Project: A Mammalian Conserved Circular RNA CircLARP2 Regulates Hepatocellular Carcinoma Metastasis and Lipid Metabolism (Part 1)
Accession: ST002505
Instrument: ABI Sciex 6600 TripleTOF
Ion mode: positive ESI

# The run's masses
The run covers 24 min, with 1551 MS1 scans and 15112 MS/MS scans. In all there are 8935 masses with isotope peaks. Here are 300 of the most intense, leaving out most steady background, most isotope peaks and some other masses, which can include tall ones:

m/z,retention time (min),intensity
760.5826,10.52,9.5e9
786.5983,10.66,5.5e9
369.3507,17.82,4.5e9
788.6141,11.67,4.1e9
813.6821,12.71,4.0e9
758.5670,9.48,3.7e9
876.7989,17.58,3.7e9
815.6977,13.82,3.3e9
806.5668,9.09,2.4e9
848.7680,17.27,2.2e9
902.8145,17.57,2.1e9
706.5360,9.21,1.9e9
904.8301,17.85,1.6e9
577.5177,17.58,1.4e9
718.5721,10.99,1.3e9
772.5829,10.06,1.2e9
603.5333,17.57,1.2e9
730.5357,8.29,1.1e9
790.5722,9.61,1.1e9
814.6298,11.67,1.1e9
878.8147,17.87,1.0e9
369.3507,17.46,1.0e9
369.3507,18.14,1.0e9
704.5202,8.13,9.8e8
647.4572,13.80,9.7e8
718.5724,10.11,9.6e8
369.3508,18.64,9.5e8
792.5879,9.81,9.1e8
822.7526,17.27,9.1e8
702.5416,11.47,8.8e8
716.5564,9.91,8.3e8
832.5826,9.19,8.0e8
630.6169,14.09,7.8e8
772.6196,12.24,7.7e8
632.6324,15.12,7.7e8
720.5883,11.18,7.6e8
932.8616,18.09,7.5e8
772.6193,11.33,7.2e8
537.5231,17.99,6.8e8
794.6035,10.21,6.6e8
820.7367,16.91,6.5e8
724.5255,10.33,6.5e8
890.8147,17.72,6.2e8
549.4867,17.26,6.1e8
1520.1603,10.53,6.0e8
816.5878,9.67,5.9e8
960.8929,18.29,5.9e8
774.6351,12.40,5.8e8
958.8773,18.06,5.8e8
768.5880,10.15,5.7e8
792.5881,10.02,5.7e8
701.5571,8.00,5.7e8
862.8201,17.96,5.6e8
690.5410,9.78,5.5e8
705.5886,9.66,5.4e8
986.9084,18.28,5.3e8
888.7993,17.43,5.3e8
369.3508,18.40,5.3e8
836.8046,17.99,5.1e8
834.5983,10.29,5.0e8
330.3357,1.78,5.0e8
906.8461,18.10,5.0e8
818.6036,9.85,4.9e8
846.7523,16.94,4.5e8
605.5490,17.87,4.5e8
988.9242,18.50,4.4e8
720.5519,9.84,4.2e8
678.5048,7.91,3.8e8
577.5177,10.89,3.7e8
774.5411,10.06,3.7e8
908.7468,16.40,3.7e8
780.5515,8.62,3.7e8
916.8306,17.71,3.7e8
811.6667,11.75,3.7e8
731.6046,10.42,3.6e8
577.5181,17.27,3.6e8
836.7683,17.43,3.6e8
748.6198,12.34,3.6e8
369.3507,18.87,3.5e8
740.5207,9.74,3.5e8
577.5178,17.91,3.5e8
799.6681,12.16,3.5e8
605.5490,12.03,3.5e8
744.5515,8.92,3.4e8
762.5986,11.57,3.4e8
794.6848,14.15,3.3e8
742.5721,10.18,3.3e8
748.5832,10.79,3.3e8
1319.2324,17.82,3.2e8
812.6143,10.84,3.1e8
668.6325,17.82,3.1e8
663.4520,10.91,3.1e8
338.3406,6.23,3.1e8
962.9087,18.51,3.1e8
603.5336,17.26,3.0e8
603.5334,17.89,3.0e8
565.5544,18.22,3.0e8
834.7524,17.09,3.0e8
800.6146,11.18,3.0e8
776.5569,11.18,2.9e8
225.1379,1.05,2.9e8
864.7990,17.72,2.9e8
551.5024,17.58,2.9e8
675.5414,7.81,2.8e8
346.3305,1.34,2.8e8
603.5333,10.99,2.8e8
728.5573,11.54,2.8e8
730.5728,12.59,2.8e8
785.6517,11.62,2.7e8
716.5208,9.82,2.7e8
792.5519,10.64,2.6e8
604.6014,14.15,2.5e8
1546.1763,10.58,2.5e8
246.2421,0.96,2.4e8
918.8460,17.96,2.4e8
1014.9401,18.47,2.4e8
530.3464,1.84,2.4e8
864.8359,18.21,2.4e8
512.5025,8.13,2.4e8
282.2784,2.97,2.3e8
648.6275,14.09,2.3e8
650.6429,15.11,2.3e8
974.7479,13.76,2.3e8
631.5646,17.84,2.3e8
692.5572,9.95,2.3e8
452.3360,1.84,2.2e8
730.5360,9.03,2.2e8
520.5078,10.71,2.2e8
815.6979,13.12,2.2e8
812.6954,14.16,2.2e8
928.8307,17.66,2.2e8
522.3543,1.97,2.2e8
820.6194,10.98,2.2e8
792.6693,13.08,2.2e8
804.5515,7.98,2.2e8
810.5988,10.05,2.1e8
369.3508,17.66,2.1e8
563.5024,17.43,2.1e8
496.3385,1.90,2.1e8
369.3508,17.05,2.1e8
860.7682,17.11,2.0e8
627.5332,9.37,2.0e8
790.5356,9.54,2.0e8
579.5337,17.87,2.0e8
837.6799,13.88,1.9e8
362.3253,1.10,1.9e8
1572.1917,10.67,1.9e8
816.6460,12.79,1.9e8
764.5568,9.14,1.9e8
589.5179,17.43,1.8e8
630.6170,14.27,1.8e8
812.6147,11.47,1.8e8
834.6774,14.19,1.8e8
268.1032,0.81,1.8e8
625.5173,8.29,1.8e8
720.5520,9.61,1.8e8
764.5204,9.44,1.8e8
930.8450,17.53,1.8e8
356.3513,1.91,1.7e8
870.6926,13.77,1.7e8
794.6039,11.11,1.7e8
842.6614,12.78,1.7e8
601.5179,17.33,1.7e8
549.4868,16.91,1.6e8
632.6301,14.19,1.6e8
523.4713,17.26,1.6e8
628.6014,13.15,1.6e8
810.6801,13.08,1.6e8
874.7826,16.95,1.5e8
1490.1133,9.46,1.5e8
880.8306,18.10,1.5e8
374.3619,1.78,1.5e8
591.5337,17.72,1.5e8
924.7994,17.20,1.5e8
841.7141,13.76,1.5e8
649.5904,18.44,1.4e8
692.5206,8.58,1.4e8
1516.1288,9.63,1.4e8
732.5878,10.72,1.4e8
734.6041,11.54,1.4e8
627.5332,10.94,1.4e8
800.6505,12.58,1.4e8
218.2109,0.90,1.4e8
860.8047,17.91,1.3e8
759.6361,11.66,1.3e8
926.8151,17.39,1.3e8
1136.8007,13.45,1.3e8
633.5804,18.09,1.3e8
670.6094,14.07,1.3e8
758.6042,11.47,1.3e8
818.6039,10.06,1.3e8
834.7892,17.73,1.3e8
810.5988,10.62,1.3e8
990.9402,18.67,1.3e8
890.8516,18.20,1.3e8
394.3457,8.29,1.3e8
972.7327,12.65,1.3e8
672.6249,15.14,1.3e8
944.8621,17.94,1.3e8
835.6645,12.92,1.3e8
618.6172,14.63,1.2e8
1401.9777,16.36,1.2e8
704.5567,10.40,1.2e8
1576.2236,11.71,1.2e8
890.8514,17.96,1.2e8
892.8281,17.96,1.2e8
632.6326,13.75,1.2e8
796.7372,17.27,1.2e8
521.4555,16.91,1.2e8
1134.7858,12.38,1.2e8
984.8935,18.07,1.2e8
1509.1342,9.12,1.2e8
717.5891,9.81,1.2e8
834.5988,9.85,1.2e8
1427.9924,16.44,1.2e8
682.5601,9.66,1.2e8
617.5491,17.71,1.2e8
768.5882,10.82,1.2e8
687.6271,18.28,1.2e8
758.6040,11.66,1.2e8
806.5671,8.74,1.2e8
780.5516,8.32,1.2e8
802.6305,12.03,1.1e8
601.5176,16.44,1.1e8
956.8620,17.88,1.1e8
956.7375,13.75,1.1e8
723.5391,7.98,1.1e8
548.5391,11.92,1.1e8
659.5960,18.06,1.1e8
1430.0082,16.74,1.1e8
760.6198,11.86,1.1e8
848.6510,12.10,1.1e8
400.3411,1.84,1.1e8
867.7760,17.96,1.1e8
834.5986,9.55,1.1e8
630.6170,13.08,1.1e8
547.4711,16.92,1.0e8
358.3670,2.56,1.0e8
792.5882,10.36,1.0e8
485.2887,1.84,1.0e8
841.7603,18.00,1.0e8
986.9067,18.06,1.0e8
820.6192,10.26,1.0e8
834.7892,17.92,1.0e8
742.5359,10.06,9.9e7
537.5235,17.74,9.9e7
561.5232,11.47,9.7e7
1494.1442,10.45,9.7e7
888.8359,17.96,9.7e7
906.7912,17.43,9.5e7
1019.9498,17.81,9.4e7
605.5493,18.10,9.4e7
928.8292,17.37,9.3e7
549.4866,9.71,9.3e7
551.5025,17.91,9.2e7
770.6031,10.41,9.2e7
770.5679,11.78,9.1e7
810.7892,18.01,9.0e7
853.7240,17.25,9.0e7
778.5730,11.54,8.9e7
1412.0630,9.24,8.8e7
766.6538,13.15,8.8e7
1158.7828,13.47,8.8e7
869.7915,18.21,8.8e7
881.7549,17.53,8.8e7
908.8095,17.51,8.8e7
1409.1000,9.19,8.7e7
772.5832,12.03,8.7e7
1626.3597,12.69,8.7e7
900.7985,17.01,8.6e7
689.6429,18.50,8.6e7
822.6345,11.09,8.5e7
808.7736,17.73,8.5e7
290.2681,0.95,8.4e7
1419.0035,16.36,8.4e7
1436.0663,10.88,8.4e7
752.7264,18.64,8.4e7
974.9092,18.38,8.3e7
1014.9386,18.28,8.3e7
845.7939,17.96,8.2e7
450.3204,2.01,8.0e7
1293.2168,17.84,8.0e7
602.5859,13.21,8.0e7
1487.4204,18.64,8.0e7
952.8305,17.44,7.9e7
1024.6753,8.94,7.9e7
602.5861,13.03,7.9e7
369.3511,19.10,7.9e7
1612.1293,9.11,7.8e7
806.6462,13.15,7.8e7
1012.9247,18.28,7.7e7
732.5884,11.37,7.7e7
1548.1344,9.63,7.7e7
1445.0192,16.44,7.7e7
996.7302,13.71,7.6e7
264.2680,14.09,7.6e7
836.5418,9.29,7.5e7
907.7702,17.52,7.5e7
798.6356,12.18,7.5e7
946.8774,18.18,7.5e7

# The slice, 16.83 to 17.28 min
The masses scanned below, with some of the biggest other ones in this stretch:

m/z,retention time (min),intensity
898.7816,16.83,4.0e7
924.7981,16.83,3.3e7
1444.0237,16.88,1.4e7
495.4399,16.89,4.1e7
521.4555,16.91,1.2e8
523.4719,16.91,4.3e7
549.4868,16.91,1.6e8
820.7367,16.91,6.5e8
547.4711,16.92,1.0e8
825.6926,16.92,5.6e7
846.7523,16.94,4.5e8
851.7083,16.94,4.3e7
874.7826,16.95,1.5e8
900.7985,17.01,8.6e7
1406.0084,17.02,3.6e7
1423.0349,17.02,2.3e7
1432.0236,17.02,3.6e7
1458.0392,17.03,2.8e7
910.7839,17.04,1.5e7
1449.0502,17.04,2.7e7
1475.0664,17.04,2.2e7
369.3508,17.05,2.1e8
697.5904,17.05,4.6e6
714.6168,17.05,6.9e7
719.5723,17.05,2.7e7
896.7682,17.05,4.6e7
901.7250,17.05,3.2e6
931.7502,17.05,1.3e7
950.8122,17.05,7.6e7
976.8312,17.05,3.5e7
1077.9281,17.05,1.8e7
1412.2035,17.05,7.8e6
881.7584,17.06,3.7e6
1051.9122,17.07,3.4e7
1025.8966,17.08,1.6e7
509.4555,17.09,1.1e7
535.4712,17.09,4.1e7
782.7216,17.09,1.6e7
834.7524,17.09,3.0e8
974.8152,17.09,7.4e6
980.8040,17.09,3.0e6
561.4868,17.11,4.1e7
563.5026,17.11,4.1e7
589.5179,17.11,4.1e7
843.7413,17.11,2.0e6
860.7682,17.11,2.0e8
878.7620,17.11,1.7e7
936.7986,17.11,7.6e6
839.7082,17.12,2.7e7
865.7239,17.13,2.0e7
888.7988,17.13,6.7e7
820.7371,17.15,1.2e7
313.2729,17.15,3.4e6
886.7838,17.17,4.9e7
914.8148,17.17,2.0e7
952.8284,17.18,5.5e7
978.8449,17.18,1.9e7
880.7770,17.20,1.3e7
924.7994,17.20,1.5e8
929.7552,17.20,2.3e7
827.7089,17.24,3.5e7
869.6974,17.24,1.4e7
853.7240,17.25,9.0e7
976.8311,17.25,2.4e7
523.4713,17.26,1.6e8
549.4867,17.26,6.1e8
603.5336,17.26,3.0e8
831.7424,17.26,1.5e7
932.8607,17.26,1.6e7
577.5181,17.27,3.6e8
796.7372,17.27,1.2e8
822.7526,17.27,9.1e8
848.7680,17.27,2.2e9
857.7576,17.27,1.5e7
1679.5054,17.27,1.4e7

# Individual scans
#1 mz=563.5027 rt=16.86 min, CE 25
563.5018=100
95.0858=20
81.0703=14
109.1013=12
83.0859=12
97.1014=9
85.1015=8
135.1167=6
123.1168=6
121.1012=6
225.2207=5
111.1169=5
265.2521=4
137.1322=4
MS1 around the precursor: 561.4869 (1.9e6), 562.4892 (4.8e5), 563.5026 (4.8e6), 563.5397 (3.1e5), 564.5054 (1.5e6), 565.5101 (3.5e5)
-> The ion is C36H67O4+.
Fragment ions:
- 81.0703 = C6H9+
- 83.0859 = C6H11+
- 85.1015 = C6H13+
- 95.0858 = C7H11+
- 97.1014 = C7H13+
- 109.1013 = C8H13+
- 111.1169 = C8H15+
- 121.1012 = C9H13+
- 123.1168 = C9H15+
- 135.1167 = C10H15+
- 137.1322 = C10H17+
- 225.2207 = C15H29O+
- 265.2521 = C18H33O+
- 563.5018 = C36H67O4+ (precursor)

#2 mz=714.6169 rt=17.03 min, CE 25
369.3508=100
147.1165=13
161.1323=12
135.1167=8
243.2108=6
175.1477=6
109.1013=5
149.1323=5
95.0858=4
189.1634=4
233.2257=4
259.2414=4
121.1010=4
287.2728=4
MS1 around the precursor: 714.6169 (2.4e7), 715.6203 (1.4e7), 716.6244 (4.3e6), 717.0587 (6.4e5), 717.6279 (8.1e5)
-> [M+NH4]+ of CE 22:6, C49H76O2 (rule-based lipid annotation).
Fragment ions:
- 95.0858 = C7H11+
- 109.1013 = C8H13+
- 135.1167 = C10H15+
- 147.1165 = C11H15+
- 149.1323 = C11H17+
- 161.1323 = C12H17+
- 175.1477 = C13H19+
- 189.1634 = C14H21+
- 233.2257 = C17H29+
- 243.2108 = C18H27+
- 369.3508 = C27H45+

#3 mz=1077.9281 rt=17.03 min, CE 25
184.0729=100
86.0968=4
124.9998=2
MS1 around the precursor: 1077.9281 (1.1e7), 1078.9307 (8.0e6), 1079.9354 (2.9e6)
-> Ion formula probably C65H126N2O7P+.
Fragment ions:
- 86.0968 = C5H12N+
- 184.0729 = C5H15NO4P+

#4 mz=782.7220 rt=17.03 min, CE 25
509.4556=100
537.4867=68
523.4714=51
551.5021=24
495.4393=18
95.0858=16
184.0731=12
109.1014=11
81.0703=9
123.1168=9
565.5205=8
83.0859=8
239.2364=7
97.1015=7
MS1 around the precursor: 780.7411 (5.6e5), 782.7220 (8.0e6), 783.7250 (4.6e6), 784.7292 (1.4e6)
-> Lipid: TG 45:0 (C48H92O6, [M+NH4]+). Only the total of carbons and double bonds is known.
Fragment ions:
- 81.0703 = C6H9+
- 83.0859 = C6H11+
- 95.0858 = C7H11+
- 97.1015 = C7H13+
- 109.1014 = C8H13+
- 123.1168 = C9H15+
- 239.2364 = C16H31O+
- 509.4556 = C32H61O4+
- 523.4714 = C33H63O4+
- 537.4867 = C34H65O4+
- 551.5021 = C35H67O4+
- 565.5205 = C36H69O4+

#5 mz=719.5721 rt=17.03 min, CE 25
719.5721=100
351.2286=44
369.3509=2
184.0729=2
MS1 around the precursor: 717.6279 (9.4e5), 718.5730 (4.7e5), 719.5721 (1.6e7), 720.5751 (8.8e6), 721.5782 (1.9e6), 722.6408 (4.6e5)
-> Appears at about the same time as scan 2, and the two masses fit one molecule, C49H76O2, as [M+NH4]+ there and [M+Na]+ here. Likely the lipid CE 22:6 (C49H76O2, [M+Na]+).
Fragment ions:
- 351.2286 = C22H32NaO2+
- 369.3509 = C27H45+
- 719.5721 = C49H76NaO2+ (precursor)

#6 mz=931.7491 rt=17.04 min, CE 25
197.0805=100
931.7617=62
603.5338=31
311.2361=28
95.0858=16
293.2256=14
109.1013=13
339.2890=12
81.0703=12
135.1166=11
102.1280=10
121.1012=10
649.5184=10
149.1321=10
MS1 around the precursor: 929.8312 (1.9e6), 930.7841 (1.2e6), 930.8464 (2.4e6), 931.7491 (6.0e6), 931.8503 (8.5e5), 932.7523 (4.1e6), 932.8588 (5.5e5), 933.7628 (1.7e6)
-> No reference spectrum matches. No formula scored well. Low-mass fragments fit 149.1321 C11H17+, 135.1166 C10H15+, 121.1012 C9H13+, 109.1013 C8H13+, 102.1280 C6H16N+, 95.0858 C7H11+, 81.0703 C6H9+.

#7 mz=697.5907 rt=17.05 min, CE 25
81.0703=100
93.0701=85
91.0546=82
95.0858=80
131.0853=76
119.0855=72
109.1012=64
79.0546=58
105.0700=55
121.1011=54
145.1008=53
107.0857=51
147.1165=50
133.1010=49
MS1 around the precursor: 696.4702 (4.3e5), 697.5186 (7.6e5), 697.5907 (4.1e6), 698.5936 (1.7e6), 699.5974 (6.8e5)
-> Ion formula probably C49H77O2+. Another ion of the same compound would help confirm this.
Fragment ions:
- 79.0546 = C6H7+
- 81.0703 = C6H9+
- 91.0546 = C7H7+
- 93.0701 = C7H9+
- 95.0858 = C7H11+
- 105.0700 = C8H9+
- 107.0857 = C8H11+
- 109.1012 = C8H13+
- 119.0855 = C9H11+
- 121.1011 = C9H13+
- 131.0853 = C10H11+
- 133.1010 = C10H13+
- 145.1008 = C11H13+
- 147.1165 = C11H15+

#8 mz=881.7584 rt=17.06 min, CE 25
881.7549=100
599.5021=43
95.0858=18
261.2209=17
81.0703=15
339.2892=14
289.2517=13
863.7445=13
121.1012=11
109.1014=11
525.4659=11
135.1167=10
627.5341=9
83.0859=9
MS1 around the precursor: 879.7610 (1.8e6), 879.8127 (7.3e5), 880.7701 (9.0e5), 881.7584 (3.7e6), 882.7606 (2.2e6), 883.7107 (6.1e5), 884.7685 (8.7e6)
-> C57H101O6+; most likely C57H100O6 as [M+H]+. No structure assigned. A better scan would help confirm this.
Fragment ions:
- 81.0703 = C6H9+
- 83.0859 = C6H11+
- 95.0858 = C7H11+
- 109.1014 = C8H13+
- 121.1012 = C9H13+
- 135.1167 = C10H15+
- 261.2209 = C18H29O+
- 339.2892 = C21H39O3+
- 525.4659 = C36H61O2+
- 599.5021 = C39H67O4+
- 627.5341 = C41H71O4+
- 881.7549 = C57H101O6+ (precursor)

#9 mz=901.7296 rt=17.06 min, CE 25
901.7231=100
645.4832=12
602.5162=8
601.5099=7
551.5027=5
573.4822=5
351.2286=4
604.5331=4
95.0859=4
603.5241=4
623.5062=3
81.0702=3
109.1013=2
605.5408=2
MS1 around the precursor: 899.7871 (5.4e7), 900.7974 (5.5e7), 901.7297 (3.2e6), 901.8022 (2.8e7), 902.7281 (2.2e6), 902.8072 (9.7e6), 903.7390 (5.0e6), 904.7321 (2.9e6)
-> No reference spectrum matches. No formula scored well. Low-mass fragments fit 109.1013 C8H13+, 95.0859 C7H11+, 81.0702 C6H9+. The spectrum may be mixed.

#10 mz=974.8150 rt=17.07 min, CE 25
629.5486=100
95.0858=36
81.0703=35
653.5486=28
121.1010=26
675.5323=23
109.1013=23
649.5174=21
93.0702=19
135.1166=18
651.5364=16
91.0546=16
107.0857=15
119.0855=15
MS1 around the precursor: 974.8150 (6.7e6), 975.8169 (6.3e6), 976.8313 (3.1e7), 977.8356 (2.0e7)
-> triacylglycerol; TG 60:9; C63H104O6; [M+NH4]+. Sum composition; the individual chains are not resolved.
Fragment ions:
- 81.0703 = C6H9+
- 91.0546 = C7H7+
- 93.0702 = C7H9+
- 95.0858 = C7H11+
- 107.0857 = C8H11+
- 109.1013 = C8H13+
- 119.0855 = C9H11+
- 121.1010 = C9H13+
- 135.1166 = C10H15+
- 649.5174 = C43H69O4+
- 651.5364 = C43H71O4+
- 653.5486 = C43H73O4+

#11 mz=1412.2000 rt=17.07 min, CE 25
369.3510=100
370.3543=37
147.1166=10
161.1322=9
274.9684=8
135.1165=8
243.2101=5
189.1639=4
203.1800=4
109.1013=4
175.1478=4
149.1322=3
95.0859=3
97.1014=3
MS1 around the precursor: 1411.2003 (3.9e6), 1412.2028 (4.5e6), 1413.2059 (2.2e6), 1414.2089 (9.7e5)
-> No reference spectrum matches. No formula scored well. Low-mass fragments fit 161.1322 C12H17+, 147.1166 C11H15+, 135.1165 C10H15+.

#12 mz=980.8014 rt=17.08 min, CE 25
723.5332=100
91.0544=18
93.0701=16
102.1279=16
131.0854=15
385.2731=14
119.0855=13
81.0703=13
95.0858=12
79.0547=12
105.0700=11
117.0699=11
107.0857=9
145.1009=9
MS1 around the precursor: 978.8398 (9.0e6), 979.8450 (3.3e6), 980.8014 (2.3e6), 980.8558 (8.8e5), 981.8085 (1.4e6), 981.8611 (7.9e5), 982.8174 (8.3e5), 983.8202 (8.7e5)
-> Ion formula probably C65H106NO5+. Another ion of the same compound would help confirm this.
Fragment ions:
- 79.0547 = C6H7+
- 81.0703 = C6H9+
- 91.0544 = C7H7+
- 93.0701 = C7H9+
- 95.0858 = C7H11+
- 102.1279 = C6H16N+
- 105.0700 = C8H9+
- 107.0857 = C8H11+
- 117.0699 = C9H9+
- 119.0855 = C9H11+
- 131.0854 = C10H11+
- 145.1009 = C11H13+
- 385.2731 = C25H37O3+
- 723.5332 = C49H71O4+

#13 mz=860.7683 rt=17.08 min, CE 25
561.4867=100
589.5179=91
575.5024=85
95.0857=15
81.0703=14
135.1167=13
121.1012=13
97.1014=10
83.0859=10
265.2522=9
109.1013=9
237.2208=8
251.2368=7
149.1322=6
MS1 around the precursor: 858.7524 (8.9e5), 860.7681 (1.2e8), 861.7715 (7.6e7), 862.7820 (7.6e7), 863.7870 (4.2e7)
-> [M+NH4]+ of TG 51:3, C54H98O6 (rule-based lipid annotation). Sum composition; the individual chains are not resolved.
Fragment ions:
- 81.0703 = C6H9+
- 83.0859 = C6H11+
- 95.0857 = C7H11+
- 97.1014 = C7H13+
- 109.1013 = C8H13+
- 121.1012 = C9H13+
- 135.1167 = C10H15+
- 149.1322 = C11H17+
- 237.2208 = C16H29O+
- 251.2368 = C17H31O+
- 265.2522 = C18H33O+
- 561.4867 = C36H65O4+
- 575.5024 = C37H67O4+
- 589.5179 = C38H69O4+

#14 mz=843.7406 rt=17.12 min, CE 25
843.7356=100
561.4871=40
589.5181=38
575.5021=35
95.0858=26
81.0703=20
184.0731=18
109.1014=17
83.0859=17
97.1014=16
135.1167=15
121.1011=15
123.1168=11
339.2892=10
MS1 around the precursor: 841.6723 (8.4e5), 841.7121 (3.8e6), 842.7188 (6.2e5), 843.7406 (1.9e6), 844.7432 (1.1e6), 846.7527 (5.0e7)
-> Appears at about the same time as scan 13, and the two masses fit one molecule, C54H98O6, as [M+NH4]+ there and [M+H]+ here. From this scan alone: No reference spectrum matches. No formula scored well. Low-mass fragments fit 135.1167 C10H15+, 123.1168 C9H15+, 121.1011 C9H13+, 109.1014 C8H13+, 97.1014 C7H13+, 95.0858 C7H11+, 83.0859 C6H11+, 81.0703 C6H9+.

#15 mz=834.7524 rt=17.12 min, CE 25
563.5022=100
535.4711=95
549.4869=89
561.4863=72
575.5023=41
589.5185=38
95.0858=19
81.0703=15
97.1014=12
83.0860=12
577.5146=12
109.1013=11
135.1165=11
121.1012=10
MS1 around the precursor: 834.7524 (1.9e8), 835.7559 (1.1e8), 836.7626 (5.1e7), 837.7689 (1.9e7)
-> triacylglycerol; TG 49:2; C52H96O6; [M+NH4]+. Only the total of carbons and double bonds is known.
Fragment ions:
- 81.0703 = C6H9+
- 83.0860 = C6H11+
- 95.0858 = C7H11+
- 97.1014 = C7H13+
- 109.1013 = C8H13+
- 121.1012 = C9H13+
- 135.1165 = C10H15+
- 535.4711 = C34H63O4+
- 549.4869 = C35H65O4+
- 561.4863 = C36H65O4+
- 563.5022 = C36H67O4+
- 575.5023 = C37H67O4+
- 589.5185 = C38H69O4+

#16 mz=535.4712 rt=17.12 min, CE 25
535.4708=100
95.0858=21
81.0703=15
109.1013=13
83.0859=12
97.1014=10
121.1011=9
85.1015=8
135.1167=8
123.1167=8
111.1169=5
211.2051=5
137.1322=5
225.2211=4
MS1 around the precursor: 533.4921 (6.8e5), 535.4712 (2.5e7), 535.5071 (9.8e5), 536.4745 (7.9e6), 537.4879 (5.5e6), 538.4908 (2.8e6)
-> Appears at about the same time as scan 15, which has this ion among its fragments, so it may be a piece broken off in the ion source. Going by this scan only: The ion is C34H63O4+.
Fragment ions:
- 81.0703 = C6H9+
- 83.0859 = C6H11+
- 85.1015 = C6H13+
- 95.0858 = C7H11+
- 97.1014 = C7H13+
- 109.1013 = C8H13+
- 111.1169 = C8H15+
- 121.1011 = C9H13+
- 123.1167 = C9H15+
- 135.1167 = C10H15+
- 137.1322 = C10H17+
- 211.2051 = C14H27O+
- 225.2211 = C15H29O+
- 535.4708 = C34H63O4+ (precursor)

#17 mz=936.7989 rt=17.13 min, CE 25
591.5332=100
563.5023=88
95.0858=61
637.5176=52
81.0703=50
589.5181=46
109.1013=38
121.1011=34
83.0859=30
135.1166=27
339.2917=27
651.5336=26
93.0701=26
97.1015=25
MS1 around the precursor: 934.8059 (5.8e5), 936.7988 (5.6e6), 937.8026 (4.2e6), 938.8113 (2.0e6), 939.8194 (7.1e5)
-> The ion is C60H106NO6+.
Fragment ions:
- 81.0703 = C6H9+
- 83.0859 = C6H11+
- 93.0701 = C7H9+
- 95.0858 = C7H11+
- 97.1015 = C7H13+
- 109.1013 = C8H13+
- 121.1011 = C9H13+
- 135.1166 = C10H15+
- 339.2917 = C24H37N+•
- 563.5023 = C36H67O4+
- 589.5181 = C38H69O4+
- 591.5332 = C38H71O4+
- 637.5176 = C42H69O4+
- 651.5336 = C43H71O4+

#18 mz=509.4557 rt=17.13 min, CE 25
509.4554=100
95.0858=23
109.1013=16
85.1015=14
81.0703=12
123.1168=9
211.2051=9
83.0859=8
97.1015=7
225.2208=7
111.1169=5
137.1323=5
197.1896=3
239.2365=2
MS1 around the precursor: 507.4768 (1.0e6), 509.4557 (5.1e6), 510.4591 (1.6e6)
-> Appears at about the same time as scan 4, which has this ion among its fragments, so it may be a piece formed before the scan. Without that clue: Ion formula probably C32H61O4+.
Fragment ions:
- 81.0703 = C6H9+
- 83.0859 = C6H11+
- 85.1015 = C6H13+
- 95.0858 = C7H11+
- 97.1015 = C7H13+
- 109.1013 = C8H13+
- 111.1169 = C8H15+
- 123.1168 = C9H15+
- 137.1323 = C10H17+
- 197.1896 = C13H25O+
- 211.2051 = C14H27O+
- 225.2208 = C15H29O+
- 239.2365 = C16H31O+
- 509.4554 = C32H61O4+ (precursor)

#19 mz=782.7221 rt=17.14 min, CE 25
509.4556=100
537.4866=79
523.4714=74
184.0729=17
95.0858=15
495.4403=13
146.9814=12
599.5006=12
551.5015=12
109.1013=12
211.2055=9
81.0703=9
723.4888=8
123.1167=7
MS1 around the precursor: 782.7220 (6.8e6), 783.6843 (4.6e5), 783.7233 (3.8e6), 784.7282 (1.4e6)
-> Lipid: TG 45:0 (C48H92O6, [M+NH4]+).
Fragment ions:
- 81.0703 = C6H9+
- 95.0858 = C7H11+
- 109.1013 = C8H13+
- 123.1167 = C9H15+
- 211.2055 = C14H27O+
- 495.4403 = C31H59O4+
- 509.4556 = C32H61O4+
- 523.4714 = C33H63O4+
- 537.4866 = C34H65O4+

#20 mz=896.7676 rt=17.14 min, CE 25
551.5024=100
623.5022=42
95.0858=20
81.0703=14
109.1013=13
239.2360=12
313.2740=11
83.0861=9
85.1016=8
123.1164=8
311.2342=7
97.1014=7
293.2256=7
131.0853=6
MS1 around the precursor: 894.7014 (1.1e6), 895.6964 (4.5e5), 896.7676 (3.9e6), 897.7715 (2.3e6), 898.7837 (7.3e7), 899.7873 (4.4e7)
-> C57H102NO6+; most likely C57H98O6 as [M+NH4]+. No structure assigned. Class: Glycerolipids.
Fragment ions:
- 81.0703 = C6H9+
- 83.0861 = C6H11+
- 85.1016 = C6H13+
- 95.0858 = C7H11+
- 97.1014 = C7H13+
- 109.1013 = C8H13+
- 123.1164 = C9H15+
- 131.0853 = C10H11+
- 313.2740 = C19H37O3+
- 551.5024 = C35H67O4+
- 623.5022 = C41H67O4+

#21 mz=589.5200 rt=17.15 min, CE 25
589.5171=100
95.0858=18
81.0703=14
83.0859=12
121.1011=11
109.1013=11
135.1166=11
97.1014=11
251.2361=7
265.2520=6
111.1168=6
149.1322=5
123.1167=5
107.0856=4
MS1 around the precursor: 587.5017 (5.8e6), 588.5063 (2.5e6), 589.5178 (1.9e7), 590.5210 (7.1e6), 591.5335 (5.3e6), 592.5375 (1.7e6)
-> Appears at about the same time as scan 13, whose fragments include this mass, so it may be a piece broken off in the ion source. Going by this scan only: Ion formula probably C38H69O4+.
Fragment ions:
- 81.0703 = C6H9+
- 83.0859 = C6H11+
- 95.0858 = C7H11+
- 97.1014 = C7H13+
- 107.0856 = C8H11+
- 109.1013 = C8H13+
- 111.1168 = C8H15+
- 121.1011 = C9H13+
- 123.1167 = C9H15+
- 135.1166 = C10H15+
- 149.1322 = C11H17+
- 265.2520 = C18H33O+
- 589.5171 = C38H69O4+ (precursor)

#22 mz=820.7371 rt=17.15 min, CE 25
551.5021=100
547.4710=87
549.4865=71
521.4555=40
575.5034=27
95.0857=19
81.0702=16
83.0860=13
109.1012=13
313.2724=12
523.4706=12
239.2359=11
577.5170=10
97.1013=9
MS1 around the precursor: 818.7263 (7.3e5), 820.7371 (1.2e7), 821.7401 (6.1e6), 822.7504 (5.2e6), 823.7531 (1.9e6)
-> [M+NH4]+ of TG 48:2, C51H94O6 (rule-based lipid annotation).
Fragment ions:
- 81.0702 = C6H9+
- 83.0860 = C6H11+
- 95.0857 = C7H11+
- 97.1013 = C7H13+
- 109.1012 = C8H13+
- 521.4555 = C33H61O4+
- 547.4710 = C35H63O4+
- 549.4865 = C35H65O4+
- 551.5021 = C35H67O4+
- 575.5034 = C37H67O4+

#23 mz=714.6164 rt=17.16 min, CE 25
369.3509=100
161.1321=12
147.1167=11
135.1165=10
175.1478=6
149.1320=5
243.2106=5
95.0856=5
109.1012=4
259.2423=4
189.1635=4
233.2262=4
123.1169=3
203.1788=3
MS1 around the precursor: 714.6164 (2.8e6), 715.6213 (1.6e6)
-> cholesteryl ester; CE 22:6; C49H76O2; [M+NH4]+.
Fragment ions:
- 95.0856 = C7H11+
- 109.1012 = C8H13+
- 135.1165 = C10H15+
- 147.1167 = C11H15+
- 149.1320 = C11H17+
- 161.1321 = C12H17+
- 175.1478 = C13H19+
- 243.2106 = C18H27+
- 259.2423 = C19H31+
- 369.3509 = C27H45+

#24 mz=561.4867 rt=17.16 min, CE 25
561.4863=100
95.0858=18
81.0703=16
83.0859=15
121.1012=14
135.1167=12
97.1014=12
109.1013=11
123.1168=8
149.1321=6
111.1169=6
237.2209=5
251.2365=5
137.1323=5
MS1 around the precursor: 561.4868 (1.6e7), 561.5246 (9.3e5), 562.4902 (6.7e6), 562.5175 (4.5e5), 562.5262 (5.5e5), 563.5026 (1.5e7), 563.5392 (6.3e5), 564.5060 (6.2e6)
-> Comes out with scan 13, whose fragments include this mass, so it may be a piece formed before the scan. Going by this scan only: The ion is C36H65O4+. Class: Glycerolipids.
Fragment ions:
- 81.0703 = C6H9+
- 83.0859 = C6H11+
- 95.0858 = C7H11+
- 97.1014 = C7H13+
- 109.1013 = C8H13+
- 111.1169 = C8H15+
- 121.1012 = C9H13+
- 123.1168 = C9H15+
- 135.1167 = C10H15+
- 137.1323 = C10H17+
- 149.1321 = C11H17+
- 237.2209 = C16H29O+
- 251.2365 = C17H31O+
- 561.4863 = C36H65O4+ (precursor)

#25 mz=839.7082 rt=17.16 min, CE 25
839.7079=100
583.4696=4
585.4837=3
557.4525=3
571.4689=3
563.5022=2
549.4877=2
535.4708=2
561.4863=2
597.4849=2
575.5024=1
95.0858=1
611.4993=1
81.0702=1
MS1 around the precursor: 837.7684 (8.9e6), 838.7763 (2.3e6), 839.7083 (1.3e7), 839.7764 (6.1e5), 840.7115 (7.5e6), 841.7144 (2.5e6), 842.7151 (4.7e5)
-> Elutes with scan 15, and together they fit one molecule, C52H96O6, as [M+NH4]+ there and [M+Na]+ here. So this ion is probably C52H96NaO6+.
Fragment ions:
- 81.0702 = C6H9+
- 95.0858 = C7H11+
- 571.4689 = C35H64NaO4+
- 583.4696 = C36H64NaO4+
- 597.4849 = C37H66NaO4+
- 839.7079 = C52H96NaO6+ (precursor)

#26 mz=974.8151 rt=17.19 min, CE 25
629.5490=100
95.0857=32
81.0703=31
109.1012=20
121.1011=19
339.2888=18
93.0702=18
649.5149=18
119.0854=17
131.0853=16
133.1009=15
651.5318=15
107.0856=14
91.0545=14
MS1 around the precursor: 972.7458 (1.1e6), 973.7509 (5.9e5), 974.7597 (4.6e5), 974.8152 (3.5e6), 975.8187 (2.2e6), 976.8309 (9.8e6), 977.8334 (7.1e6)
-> Ion formula probably C63H108NO6+.
Fragment ions:
- 81.0703 = C6H9+
- 91.0545 = C7H7+
- 93.0702 = C7H9+
- 95.0857 = C7H11+
- 107.0856 = C8H11+
- 109.1012 = C8H13+
- 119.0854 = C9H11+
- 121.1011 = C9H13+
- 131.0853 = C10H11+
- 133.1009 = C10H13+
- 339.2888 = C21H39O3+
- 629.5490 = C41H73O4+

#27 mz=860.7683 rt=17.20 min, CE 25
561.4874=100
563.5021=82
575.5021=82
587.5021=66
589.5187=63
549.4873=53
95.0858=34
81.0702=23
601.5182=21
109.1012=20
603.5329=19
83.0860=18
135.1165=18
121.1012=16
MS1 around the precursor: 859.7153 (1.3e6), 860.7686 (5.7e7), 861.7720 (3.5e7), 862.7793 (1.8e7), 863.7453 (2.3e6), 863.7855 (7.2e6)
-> [M+NH4]+ of TG 51:3, C54H98O6 (rule-based lipid annotation). Only the total of carbons and double bonds is known.
Fragment ions:
- 81.0702 = C6H9+
- 83.0860 = C6H11+
- 95.0858 = C7H11+
- 109.1012 = C8H13+
- 121.1012 = C9H13+
- 135.1165 = C10H15+
- 549.4873 = C35H65O4+
- 561.4874 = C36H65O4+
- 563.5021 = C36H67O4+
- 575.5021 = C37H67O4+
- 587.5021 = C38H67O4+
- 589.5187 = C38H69O4+
- 601.5182 = C39H69O4+

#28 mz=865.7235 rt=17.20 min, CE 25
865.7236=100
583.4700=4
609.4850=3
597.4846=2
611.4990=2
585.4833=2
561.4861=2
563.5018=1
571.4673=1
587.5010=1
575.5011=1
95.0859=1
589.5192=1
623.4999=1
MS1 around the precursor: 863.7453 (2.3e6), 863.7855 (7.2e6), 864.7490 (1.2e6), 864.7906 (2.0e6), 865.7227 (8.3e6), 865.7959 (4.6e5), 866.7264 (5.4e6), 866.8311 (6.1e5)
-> Appears at about the same time as scan 13, and together they fit one molecule, C54H98O6, as [M+NH4]+ there and [M+Na]+ here. That would make the ion C54H98NaO6+.
Fragment ions:
- 95.0859 = C7H11+
- 561.4861 = C34H66NaO4+
- 563.5018 = C34H68NaO4+
- 575.5011 = C35H68NaO4+
- 583.4700 = C36H64NaO4+
- 587.5010 = C36H68NaO4+
- 597.4846 = C37H66NaO4+
- 609.4850 = C38H66NaO4+
- 623.4999 = C39H68NaO4+
- 865.7236 = C54H98NaO6+ (precursor)

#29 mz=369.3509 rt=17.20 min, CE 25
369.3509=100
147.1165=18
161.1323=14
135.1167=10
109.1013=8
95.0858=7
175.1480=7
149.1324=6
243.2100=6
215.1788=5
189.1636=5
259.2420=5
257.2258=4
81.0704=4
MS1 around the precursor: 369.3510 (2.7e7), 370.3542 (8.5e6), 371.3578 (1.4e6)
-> The ion is C27H45+. Class: Steroids and steroid derivatives.
Fragment ions:
- 81.0704 = C6H9+
- 95.0858 = C7H11+
- 109.1013 = C8H13+
- 135.1167 = C10H15+
- 147.1165 = C11H15+
- 149.1324 = C11H17+
- 161.1323 = C12H17+
- 175.1480 = C13H19+ (loss of C14H26)
- 189.1636 = C14H21+ (loss of C13H24)
- 215.1788 = C16H23+ (loss of C11H22)
- 243.2100 = C18H27+ (loss of C9H18)
- 257.2258 = C19H29+ (loss of C8H16)
- 259.2420 = C19H31+ (loss of C8H14)
- 369.3509 = C27H45+ (precursor)

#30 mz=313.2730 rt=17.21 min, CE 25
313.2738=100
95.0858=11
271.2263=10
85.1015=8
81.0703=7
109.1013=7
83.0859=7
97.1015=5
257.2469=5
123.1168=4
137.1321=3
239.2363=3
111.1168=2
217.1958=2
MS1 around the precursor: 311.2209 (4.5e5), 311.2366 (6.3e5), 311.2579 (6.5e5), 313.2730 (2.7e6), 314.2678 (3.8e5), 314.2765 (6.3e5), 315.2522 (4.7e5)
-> The ion is C19H37O3+. May be an in-source fragment.
Fragment ions:
- 81.0703 = C6H9+
- 83.0859 = C6H11+
- 85.1015 = C6H13+
- 95.0858 = C7H11+
- 97.1015 = C7H13+
- 109.1013 = C8H13+
- 111.1168 = C8H15+
- 123.1168 = C9H15+ (loss of C10H22O3)
- 137.1321 = C10H17+ (loss of C9H20O3)
- 217.1958 = C16H25+
- 239.2363 = C16H31O+ (loss of C3H6O2)
- 257.2469 = C16H33O2+ (loss of C3H4O)
- 271.2263 = C16H31O3+ (loss of C3H6)
- 313.2738 = C19H37O3+ (precursor)

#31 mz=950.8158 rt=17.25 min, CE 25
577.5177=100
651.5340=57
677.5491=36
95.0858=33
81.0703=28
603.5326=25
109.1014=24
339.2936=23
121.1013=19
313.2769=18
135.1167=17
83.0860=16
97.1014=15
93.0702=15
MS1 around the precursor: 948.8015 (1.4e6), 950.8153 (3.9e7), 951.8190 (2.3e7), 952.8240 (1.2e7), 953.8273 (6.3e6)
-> Level 3: TG 58:7 | C61H104O6 | [M+NH4]+. Only the total of carbons and double bonds is known.
Fragment ions:
- 81.0703 = C6H9+
- 83.0860 = C6H11+
- 93.0702 = C7H9+
- 95.0858 = C7H11+
- 97.1014 = C7H13+
- 109.1014 = C8H13+
- 121.1013 = C9H13+
- 135.1167 = C10H15+
- 313.2769 = C22H35N+•
- 577.5177 = C37H69O4+
- 651.5340 = C43H71O4+
- 677.5491 = C45H73O4+

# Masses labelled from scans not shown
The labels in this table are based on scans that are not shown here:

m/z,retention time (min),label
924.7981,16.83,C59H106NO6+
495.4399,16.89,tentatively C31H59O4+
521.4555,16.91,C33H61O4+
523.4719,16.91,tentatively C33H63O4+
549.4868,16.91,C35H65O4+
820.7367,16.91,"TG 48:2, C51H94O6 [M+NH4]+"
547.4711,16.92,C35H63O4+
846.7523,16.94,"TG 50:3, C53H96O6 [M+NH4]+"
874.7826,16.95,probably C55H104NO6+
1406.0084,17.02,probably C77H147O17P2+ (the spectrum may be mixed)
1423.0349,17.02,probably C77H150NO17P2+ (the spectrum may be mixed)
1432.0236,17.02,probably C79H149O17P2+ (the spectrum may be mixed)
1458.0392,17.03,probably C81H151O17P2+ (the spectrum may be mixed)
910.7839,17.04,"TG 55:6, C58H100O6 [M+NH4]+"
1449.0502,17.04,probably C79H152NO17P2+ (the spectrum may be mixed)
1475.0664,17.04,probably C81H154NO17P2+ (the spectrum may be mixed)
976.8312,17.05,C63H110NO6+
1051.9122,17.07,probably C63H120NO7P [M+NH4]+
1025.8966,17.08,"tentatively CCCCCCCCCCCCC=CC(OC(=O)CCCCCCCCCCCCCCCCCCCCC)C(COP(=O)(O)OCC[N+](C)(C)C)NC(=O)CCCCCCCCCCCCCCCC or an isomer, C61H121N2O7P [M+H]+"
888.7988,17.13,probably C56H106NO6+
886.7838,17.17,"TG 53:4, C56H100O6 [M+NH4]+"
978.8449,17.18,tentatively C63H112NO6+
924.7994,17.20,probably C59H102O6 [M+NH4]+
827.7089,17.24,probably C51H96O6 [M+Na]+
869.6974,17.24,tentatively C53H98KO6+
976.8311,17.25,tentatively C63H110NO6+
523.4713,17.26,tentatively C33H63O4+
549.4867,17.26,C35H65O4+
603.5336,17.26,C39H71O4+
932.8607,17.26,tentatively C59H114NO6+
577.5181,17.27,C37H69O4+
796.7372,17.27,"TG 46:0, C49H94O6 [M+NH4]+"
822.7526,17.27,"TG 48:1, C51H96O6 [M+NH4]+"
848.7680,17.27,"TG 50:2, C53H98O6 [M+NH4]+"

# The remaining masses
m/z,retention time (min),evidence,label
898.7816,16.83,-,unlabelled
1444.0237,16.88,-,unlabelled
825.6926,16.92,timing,probably [M+Na]+ of the molecule that gives 820.7367 (TG 48:2)
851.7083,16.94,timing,probably [M+Na]+ of the molecule that gives 846.7523 (TG 50:3)
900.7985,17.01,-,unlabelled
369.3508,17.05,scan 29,C27H45+
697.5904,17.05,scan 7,tentatively C49H77O2+
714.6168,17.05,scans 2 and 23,"CE 22:6, C49H76O2 [M+NH4]+"
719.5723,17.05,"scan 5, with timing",probably [M+Na]+ of the molecule that gives 714.6168 (CE 22:6)
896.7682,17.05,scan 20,probably C57H98O6 [M+NH4]+
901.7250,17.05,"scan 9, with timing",probably [M+Na]+ of the molecule that gives 896.7682 (C57H98O6)
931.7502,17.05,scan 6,unlabelled
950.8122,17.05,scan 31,"TG 58:7, C61H104O6 [M+NH4]+"
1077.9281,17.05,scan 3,tentatively C65H126N2O7P+
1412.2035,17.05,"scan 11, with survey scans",probably an isotope peak of 1411.2010
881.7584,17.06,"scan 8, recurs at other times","probably C57H100O6 [M+H]+ (perhaps background, or a peak's tail)"
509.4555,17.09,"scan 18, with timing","C32H61O4+, probably an in-source fragment of the molecule that gives 782.7216 (TG 45:0)"
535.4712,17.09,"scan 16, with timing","C34H63O4+, probably an in-source fragment of the molecule that gives 834.7524 (TG 49:2)"
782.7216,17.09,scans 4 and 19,"TG 45:0, C48H92O6 [M+NH4]+"
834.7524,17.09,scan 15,"TG 49:2, C52H96O6 [M+NH4]+"
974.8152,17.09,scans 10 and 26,"TG 60:9, C63H104O6 [M+NH4]+"
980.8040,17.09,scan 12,tentatively C65H106NO5+
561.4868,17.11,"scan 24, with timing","C36H65O4+, probably an in-source fragment of the molecule that gives 834.7524 (TG 49:2)"
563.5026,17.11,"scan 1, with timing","C36H67O4+, probably an in-source fragment of the molecule that gives 834.7524 (TG 49:2)"
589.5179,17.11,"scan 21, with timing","C38H69O4+, probably an in-source fragment of the molecule that gives 834.7524 (TG 49:2)"
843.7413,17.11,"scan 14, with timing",probably [M+H]+ of the molecule that gives 860.7682 (TG 51:3)
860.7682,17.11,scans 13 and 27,"TG 51:3, C54H98O6 [M+NH4]+"
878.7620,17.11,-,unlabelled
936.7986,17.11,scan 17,C60H106NO6+
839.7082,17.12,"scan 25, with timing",probably [M+Na]+ of the molecule that gives 834.7524 (TG 49:2)
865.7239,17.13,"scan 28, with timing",probably [M+Na]+ of the molecule that gives 860.7682 (TG 51:3)
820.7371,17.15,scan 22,"TG 48:2, C51H94O6 [M+NH4]+"
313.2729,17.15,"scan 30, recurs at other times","C19H37O3+ (perhaps background, or a peak's tail)"
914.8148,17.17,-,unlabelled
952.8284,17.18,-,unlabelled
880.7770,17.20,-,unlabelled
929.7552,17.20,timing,probably [M+Na]+ of the molecule that gives 924.7994 (C59H102O6)
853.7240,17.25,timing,probably [M+Na]+ of the molecule that gives 848.7680 (TG 50:2)
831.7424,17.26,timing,probably [M+H]+ of the molecule that gives 848.7680 (TG 50:2)
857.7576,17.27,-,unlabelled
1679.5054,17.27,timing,probably [2M+NH4]+ of the molecule that gives 848.7680 (TG 50:2)

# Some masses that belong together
- At 16.91 min, 2 masses probably come from one molecule, TG 48:2 (C51H94O6): 820.7367 [M+NH4]+ and 825.6926 [M+Na]+.
- At 16.94 min, 2 masses probably come from one molecule, TG 50:3 (C53H96O6): 846.7523 [M+NH4]+ and 851.7083 [M+Na]+.
- At 17.05 min, 2 masses probably come from one molecule, CE 22:6 (C49H76O2): 714.6168 [M+NH4]+ and 719.5723 [M+Na]+.
- At 17.05 min, 2 masses probably come from one molecule, C57H98O6: 896.7682 [M+NH4]+ and 901.7250 [M+Na]+.
- At 17.09 min, 6 masses probably come from one molecule, TG 49:2 (C52H96O6): 834.7524 [M+NH4]+, 839.7082 [M+Na]+, 535.4712 fragment, 561.4868 fragment, 563.5026 fragment and 589.5179 fragment.
- At 17.09 min, 2 masses probably come from one molecule, TG 45:0 (C48H92O6): 782.7216 [M+NH4]+ and 509.4555 fragment.
- At 17.11 min, 3 masses probably come from one molecule, TG 51:3 (C54H98O6): 860.7682 [M+NH4]+, 843.7413 [M+H]+ and 865.7239 [M+Na]+.
- At 17.20 min, 2 masses probably come from one molecule, C59H102O6: 924.7994 [M+NH4]+ and 929.7552 [M+Na]+.
- At 17.27 min, 4 masses probably come from one molecule, TG 50:2 (C53H98O6): 848.7680 [M+NH4]+, 831.7424 [M+H]+, 853.7240 [M+Na]+ and 1679.5054 [2M+NH4]+.